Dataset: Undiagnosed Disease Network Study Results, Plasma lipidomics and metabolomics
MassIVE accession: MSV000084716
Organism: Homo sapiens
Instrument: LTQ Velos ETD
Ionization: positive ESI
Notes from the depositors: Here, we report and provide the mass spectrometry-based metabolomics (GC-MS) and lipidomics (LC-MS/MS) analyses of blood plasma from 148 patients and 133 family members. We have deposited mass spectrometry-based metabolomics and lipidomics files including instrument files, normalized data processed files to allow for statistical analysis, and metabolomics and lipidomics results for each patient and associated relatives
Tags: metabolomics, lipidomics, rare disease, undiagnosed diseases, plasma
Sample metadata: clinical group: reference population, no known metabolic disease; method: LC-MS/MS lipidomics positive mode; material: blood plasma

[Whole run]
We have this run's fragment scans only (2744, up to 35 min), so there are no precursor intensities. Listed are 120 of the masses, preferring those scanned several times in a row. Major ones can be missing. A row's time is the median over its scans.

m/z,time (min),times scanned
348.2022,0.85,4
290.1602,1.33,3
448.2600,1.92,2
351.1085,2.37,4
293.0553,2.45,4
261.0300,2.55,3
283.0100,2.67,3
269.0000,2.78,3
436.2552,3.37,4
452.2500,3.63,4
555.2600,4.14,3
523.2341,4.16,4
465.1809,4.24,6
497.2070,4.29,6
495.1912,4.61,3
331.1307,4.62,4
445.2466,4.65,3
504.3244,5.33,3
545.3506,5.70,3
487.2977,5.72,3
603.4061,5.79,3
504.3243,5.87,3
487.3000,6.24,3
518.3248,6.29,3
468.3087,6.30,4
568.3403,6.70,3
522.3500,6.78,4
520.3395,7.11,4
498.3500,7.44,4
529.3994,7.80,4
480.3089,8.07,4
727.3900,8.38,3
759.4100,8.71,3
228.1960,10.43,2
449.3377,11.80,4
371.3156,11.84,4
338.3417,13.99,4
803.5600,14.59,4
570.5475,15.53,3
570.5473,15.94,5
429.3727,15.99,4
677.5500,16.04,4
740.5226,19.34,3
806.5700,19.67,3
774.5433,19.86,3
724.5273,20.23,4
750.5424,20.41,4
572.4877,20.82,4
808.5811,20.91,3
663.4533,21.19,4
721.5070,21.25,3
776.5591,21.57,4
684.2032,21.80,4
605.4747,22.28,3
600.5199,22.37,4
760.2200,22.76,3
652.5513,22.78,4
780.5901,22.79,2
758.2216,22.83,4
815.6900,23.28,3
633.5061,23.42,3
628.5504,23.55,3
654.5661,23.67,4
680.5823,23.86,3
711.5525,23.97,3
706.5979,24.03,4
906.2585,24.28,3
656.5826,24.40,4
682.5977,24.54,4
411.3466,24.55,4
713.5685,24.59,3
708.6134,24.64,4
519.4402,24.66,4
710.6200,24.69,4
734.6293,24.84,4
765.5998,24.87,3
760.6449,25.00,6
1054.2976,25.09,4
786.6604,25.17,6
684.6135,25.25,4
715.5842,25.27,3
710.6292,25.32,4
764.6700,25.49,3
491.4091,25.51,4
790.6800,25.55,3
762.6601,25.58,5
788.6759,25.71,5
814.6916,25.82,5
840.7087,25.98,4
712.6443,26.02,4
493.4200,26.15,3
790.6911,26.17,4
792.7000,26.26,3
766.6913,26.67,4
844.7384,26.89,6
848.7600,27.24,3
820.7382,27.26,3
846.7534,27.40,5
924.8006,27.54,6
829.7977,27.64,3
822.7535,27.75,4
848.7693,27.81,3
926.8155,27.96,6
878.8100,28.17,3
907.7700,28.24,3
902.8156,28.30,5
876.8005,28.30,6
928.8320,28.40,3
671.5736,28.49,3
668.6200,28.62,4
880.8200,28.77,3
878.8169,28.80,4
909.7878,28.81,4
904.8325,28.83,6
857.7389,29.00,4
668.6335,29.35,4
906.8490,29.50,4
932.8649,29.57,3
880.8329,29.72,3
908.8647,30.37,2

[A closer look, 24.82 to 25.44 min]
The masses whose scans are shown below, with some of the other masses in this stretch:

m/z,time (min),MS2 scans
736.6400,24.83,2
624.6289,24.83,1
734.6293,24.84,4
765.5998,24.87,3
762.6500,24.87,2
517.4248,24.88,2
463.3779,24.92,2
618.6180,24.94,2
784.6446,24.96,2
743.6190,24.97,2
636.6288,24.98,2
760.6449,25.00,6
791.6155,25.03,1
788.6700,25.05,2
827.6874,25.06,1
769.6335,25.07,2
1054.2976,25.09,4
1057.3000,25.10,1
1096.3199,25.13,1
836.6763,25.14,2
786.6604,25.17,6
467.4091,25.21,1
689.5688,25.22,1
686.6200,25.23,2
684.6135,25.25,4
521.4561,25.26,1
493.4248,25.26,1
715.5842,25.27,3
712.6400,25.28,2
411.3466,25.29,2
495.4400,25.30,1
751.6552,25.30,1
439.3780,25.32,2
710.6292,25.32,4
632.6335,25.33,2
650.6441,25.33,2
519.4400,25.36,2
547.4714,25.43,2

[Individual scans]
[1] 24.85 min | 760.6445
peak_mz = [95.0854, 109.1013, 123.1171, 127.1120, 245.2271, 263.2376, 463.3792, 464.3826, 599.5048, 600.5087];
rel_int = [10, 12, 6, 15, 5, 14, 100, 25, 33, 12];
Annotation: [M+NH4]+ of TG 44:4, C47H82O6 (rule-based lipid annotation).
Peaks: 95.0854 C7H11+ | 109.1013 C8H13+ | 123.1171 C9H15+ | 127.1120 C8H15O+ | 245.2271 C18H29+ | 263.2376 C18H31O+ | 463.3792 C29H51O4+ | 599.5048 C39H67O4+

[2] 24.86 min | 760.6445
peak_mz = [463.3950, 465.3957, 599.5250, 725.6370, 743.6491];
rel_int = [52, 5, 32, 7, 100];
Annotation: Best ion formula, uncertain: C47H86NO6+. A better scan would help confirm this.

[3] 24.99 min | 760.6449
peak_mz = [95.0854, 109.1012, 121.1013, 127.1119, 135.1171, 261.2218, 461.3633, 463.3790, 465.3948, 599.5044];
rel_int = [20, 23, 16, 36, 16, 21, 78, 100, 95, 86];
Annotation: Level 3: TG 44:4 | C47H82O6 | [M+NH4]+. Sum composition; the individual chains are not resolved.
Peaks: 95.0854 C7H11+ | 109.1012 C8H13+ | 121.1013 C9H13+ | 127.1119 C8H15O+ | 135.1171 C10H15+ | 261.2218 C18H29O+ | 461.3633 C29H49O4+ | 463.3790 C29H51O4+ | 465.3948 C29H53O4+ | 599.5044 C39H67O4+

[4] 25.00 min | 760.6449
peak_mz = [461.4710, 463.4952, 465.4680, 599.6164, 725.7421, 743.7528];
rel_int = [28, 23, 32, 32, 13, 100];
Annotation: The ion is C47H86NO6+. A better scan would help confirm this.

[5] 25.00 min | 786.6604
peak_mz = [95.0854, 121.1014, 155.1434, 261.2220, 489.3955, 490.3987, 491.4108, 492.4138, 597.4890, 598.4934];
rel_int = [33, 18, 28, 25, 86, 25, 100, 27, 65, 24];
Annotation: Level 3: TG 46:5 | C49H84O6 | [M+NH4]+.
Peaks: 95.0854 C7H11+ | 121.1014 C9H13+ | 155.1434 C10H19O+ | 261.2220 C18H29O+ | 489.3955 C31H53O4+ | 491.4108 C31H55O4+ | 597.4890 C39H65O4+

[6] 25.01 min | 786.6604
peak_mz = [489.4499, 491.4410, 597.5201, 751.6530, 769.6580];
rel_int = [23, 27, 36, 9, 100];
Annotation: The ion is C49H88NO6+. Likely class: Glycerolipids. A better scan would help confirm this.
Peaks: 489.4499 C29H61O5+ | 769.6580 C49H87NO5+•

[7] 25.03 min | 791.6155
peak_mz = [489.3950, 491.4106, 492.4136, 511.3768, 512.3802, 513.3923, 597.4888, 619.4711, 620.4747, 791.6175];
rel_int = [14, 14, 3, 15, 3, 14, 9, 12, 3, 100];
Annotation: Best ion formula, uncertain: C49H84NaO6+.
Peaks: 489.3950 C31H53O4+ | 491.4106 C31H55O4+ | 619.4711 C39H64NaO4+ | 791.6175 C49H84NaO6+ (precursor)

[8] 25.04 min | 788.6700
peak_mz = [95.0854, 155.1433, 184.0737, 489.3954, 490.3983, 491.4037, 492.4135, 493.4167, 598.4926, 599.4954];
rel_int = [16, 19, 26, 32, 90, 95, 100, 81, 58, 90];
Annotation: Low-mass fragments fit 155.1433 C10H19O+, 95.0854 C7H11+.

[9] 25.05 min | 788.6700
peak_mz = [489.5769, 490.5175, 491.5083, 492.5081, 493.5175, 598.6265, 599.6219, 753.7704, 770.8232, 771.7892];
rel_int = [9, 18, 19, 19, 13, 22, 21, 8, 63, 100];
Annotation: Best ion formula, uncertain: C49H88NO6+. What was isolated is the M+2 isotope of that ion.

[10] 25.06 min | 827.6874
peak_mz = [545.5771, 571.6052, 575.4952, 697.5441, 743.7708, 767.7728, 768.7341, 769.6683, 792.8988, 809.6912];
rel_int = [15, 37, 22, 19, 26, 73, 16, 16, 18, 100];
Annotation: Best ion formula, uncertain: C51H91N2O6+. Another ion of the same compound would help confirm this.

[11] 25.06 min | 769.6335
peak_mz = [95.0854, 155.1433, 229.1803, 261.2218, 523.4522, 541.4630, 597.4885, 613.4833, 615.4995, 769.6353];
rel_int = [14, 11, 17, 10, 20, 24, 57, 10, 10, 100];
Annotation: Best ion formula, uncertain: C49H85O6+.
Peaks: 95.0854 C7H11+ | 155.1433 C10H19O+ | 229.1803 C13H25O3+ | 261.2218 C18H29O+ | 523.4522 C36H59O2+ | 541.4630 C36H61O3+ | 597.4885 C39H65O4+ | 613.4833 C39H65O5+ | 615.4995 C39H67O5+ | 769.6353 C49H85O6+ (precursor)

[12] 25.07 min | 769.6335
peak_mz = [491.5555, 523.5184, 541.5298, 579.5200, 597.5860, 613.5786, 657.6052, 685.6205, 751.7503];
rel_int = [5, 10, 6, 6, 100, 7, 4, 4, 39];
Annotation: Best ion formula, uncertain: C49H85O6+. A better scan would help confirm this.

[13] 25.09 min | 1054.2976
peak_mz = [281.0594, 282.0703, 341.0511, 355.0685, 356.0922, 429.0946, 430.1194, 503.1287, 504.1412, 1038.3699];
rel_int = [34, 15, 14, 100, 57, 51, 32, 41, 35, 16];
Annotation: Reads as siloxane background ion. A better scan would help confirm this.

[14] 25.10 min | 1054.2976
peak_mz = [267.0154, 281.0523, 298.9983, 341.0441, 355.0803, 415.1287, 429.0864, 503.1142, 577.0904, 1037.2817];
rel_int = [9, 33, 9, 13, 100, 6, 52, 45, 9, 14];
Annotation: Reads as siloxane background ion. A better scan would help confirm this.

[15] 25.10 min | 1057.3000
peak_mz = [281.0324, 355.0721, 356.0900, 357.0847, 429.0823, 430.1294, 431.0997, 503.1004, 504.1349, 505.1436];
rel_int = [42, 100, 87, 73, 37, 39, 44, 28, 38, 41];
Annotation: Reads as siloxane background ion. A better scan would help confirm this.

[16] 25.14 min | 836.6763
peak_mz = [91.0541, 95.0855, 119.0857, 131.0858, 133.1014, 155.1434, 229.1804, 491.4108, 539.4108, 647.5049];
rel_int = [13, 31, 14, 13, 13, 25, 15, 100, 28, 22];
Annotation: [M+NH4]+ of TG 50:8, C53H86O6 (rule-based lipid annotation). Sum composition; the individual chains are not resolved.
Peaks: 91.0541 C7H7+ | 95.0855 C7H11+ | 119.0857 C9H11+ | 131.0858 C10H11+ | 133.1014 C10H13+ | 155.1434 C10H19O+ | 229.1804 C13H25O3+ | 491.4108 C31H55O4+ | 539.4108 C35H55O4+ | 647.5049 C43H67O4+

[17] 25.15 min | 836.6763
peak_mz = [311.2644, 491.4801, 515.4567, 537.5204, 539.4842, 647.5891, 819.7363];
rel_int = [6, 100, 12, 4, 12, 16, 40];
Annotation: Best ion formula, uncertain: C53H90NO6+.

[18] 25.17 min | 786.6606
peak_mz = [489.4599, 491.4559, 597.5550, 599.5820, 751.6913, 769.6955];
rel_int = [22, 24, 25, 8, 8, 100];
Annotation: The ion is C49H88NO6+. A better scan would help confirm this. Much of the strong signal is not assigned to this ion.

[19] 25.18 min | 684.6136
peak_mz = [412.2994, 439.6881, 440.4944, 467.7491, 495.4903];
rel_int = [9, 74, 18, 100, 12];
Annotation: The ion is C41H82NO6+. A better scan would help confirm this. Much of the strong signal is not assigned to this ion.

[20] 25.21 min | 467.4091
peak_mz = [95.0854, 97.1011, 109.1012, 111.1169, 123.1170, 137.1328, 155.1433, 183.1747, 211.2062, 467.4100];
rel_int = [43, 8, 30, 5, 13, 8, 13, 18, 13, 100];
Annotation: Best ion formula, uncertain: C29H55O4+. Likely class: Glycerolipids.
Peaks: 95.0854 C7H11+ | 97.1011 C7H13+ | 109.1012 C8H13+ | 111.1169 C8H15+ | 123.1170 C9H15+ | 137.1328 C10H17+ | 155.1433 C10H19O+ | 183.1747 C12H23O+ | 211.2062 C14H27O+ | 467.4100 C29H55O4+ (precursor)

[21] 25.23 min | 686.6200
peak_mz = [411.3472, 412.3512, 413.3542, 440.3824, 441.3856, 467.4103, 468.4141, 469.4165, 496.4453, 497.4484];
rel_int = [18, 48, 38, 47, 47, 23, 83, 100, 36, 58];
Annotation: Best ion formula, uncertain: C41H82NO6+. What was isolated is the M+2 isotope of that ion.

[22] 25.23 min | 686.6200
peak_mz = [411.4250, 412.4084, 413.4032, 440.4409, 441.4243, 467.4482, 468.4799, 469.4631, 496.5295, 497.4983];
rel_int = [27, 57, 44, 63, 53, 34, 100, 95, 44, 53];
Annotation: Best ion formula, uncertain: C41H82NO6+. What was isolated is the M+2 isotope of that ion.

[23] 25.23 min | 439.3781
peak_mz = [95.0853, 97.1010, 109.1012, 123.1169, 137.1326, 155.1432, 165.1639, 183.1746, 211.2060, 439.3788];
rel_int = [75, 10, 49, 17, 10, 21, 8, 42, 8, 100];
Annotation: Best ion formula, uncertain: C27H51O4+. Likely class: Glycerolipids. Possibly formed in the source.
Peaks: 95.0853 C7H11+ | 97.1010 C7H13+ | 109.1012 C8H13+ | 123.1169 C9H15+ | 137.1326 C10H17+ | 155.1432 C10H19O+ | 165.1639 C12H21+ | 183.1746 C12H23O+ | 211.2060 C14H27O+ | 439.3788 C27H51O4+ (precursor)

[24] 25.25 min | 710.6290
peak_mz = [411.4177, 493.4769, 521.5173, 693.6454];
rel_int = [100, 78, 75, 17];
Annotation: The ion is C43H84NO6+. A better scan would help confirm this.

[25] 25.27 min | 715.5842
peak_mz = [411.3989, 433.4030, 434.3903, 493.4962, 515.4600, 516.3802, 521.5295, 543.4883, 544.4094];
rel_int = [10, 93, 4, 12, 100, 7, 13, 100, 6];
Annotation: The ion is C43H80NaO6+. A better scan would help confirm this.

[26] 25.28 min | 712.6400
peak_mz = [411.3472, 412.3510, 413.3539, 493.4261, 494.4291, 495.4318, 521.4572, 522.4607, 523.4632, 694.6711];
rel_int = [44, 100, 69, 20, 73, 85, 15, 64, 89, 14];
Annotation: Unassigned.

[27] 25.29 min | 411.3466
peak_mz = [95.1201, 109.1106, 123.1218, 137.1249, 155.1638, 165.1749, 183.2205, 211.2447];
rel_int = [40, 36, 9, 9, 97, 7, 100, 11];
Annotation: The ion is C25H47O4+. A better scan would help confirm this.

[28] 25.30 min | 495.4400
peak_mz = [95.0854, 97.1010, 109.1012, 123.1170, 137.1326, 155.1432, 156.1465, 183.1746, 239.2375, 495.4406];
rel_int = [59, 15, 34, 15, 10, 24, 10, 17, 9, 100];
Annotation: Best ion formula, uncertain: C31H59O4+.
Peaks: 95.0854 C7H11+ | 97.1010 C7H13+ | 109.1012 C8H13+ | 123.1170 C9H15+ | 137.1326 C10H17+ | 155.1432 C10H19O+ | 183.1746 C12H23O+ | 239.2375 C16H31O+ | 495.4406 C31H59O4+ (precursor)

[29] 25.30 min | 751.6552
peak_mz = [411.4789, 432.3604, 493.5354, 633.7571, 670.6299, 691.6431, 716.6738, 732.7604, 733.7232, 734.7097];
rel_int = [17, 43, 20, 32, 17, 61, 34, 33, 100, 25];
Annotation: Best ion formula, uncertain: C45H87N2O6+. Another ion of the same compound would help confirm this.

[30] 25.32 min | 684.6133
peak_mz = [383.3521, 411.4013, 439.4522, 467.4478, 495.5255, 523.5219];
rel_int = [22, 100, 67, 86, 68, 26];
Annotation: Best ion formula, uncertain: C41H82NO6+.
Peaks: 383.3521 C24H47O3+ | 439.4522 C29H59O2+ | 467.4478 C30H59O3+ | 523.5219 C38H67+

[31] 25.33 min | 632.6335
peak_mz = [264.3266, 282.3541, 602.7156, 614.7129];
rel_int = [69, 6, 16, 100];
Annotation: Best ion formula, uncertain: C42H82NO2+. A better scan would help confirm this. Much of the strong signal is not assigned to this ion.

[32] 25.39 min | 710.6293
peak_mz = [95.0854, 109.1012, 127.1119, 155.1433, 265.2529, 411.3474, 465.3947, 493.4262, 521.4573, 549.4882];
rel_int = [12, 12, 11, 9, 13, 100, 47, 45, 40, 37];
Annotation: Lipid: TG 40:1 (C43H80O6, [M+NH4]+).
Peaks: 95.0854 C7H11+ | 109.1012 C8H13+ | 127.1119 C8H15O+ | 155.1433 C10H19O+ | 265.2529 C18H33O+ | 411.3474 C25H47O4+ | 465.3947 C29H53O4+ | 493.4262 C31H57O4+ | 521.4573 C33H61O4+ | 549.4882 C35H65O4+

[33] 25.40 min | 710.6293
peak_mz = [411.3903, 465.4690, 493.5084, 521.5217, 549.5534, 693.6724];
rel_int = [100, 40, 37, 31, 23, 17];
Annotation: The ion is C43H84NO6+. A better scan would help confirm this.

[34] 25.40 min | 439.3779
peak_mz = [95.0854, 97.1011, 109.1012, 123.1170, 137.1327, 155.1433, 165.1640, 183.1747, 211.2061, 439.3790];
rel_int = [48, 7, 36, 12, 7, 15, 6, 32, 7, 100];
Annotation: Best ion formula, uncertain: C27H51O4+.
Peaks: 95.0854 C7H11+ | 97.1011 C7H13+ | 109.1012 C8H13+ | 123.1170 C9H15+ | 137.1327 C10H17+ | 155.1433 C10H19O+ | 165.1640 C12H21+ | 183.1747 C12H23O+ | 211.2061 C14H27O+ | 439.3790 C27H51O4+ (precursor)

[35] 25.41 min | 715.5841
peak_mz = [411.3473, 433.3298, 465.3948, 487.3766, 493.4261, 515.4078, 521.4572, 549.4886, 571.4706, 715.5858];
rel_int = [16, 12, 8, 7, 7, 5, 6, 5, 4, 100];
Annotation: Appears at about the same time as scan 32, and the two masses fit one molecule, C43H80O6, as [M+NH4]+ there and [M+Na]+ here. The ion is then C43H80NaO6+.
Peaks: 411.3473 C25H47O4+ | 465.3948 C29H53O4+ | 487.3766 C29H52NaO4+ | 493.4261 C31H57O4+ | 515.4078 C31H56NaO4+ | 521.4572 C33H61O4+ | 571.4706 C35H64NaO4+ | 715.5858 C43H80NaO6+ (precursor)

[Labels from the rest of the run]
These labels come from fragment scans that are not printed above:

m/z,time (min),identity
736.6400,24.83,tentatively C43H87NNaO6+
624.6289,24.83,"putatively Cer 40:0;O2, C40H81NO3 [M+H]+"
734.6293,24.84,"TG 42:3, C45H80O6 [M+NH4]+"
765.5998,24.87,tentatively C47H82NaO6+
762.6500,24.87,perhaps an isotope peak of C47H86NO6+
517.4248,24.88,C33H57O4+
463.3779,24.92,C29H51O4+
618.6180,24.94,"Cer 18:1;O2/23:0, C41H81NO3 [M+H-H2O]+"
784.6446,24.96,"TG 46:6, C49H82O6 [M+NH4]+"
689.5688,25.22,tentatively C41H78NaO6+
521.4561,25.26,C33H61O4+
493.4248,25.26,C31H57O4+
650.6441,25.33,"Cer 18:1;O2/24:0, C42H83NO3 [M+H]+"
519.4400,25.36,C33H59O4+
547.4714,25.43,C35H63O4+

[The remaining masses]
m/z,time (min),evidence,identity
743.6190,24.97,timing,probably [M+H]+ of the molecule that gives 760.6449 (TG 44:4)
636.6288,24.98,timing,probably [M+H]+ of the molecule that gives 618.6180 (Cer 18:1;O2/23:0)
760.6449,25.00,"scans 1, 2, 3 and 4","TG 44:4, C47H82O6 [M+NH4]+"
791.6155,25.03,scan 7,tentatively C49H84NaO6+
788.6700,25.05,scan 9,perhaps an isotope peak of C49H88NO6+
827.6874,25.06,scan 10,tentatively C51H91N2O6+
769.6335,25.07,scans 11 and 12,tentatively C49H85O6+
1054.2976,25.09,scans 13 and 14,probably a siloxane background ion
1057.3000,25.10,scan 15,probably a siloxane background ion
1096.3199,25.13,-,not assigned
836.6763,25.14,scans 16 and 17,"TG 50:8, C53H86O6 [M+NH4]+"
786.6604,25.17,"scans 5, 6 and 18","TG 46:5, C49H84O6 [M+NH4]+"
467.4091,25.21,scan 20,tentatively C29H55O4+
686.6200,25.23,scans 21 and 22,perhaps an isotope peak of C41H82NO6+
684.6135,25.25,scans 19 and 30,probably C41H82NO6+ (the spectrum may be mixed)
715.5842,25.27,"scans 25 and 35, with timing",probably [M+Na]+ of the molecule that gives 710.6292 (TG 40:1)
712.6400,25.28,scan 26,not assigned
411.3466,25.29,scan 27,probably C25H47O4+
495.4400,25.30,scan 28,tentatively C31H59O4+
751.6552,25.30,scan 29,tentatively C45H87N2O6+
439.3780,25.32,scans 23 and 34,tentatively C27H51O4+
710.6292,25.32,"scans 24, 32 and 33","TG 40:1, C43H80O6 [M+NH4]+"
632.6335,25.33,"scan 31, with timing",probably [M+H-H2O]+ of the molecule that gives 650.6441 (Cer 18:1;O2/24:0)

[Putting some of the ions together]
- At 24.94 min, 2 masses probably come from one molecule, Cer 18:1;O2/23:0 (C41H81NO3): 618.6180 [M+H-H2O]+ and 636.6288 [M+H]+.
- At 25.00 min, 2 masses probably come from one molecule, TG 44:4 (C47H82O6): 760.6449 [M+NH4]+ and 743.6190 [M+H]+.
- At 25.32 min, 2 masses probably come from one molecule, TG 40:1 (C43H80O6): 710.6292 [M+NH4]+ and 715.5842 [M+Na]+.
- At 25.33 min, 2 masses probably come from one molecule, Cer 18:1;O2/24:0 (C42H83NO3): 650.6441 [M+H]+ and 632.6335 [M+H-H2O]+.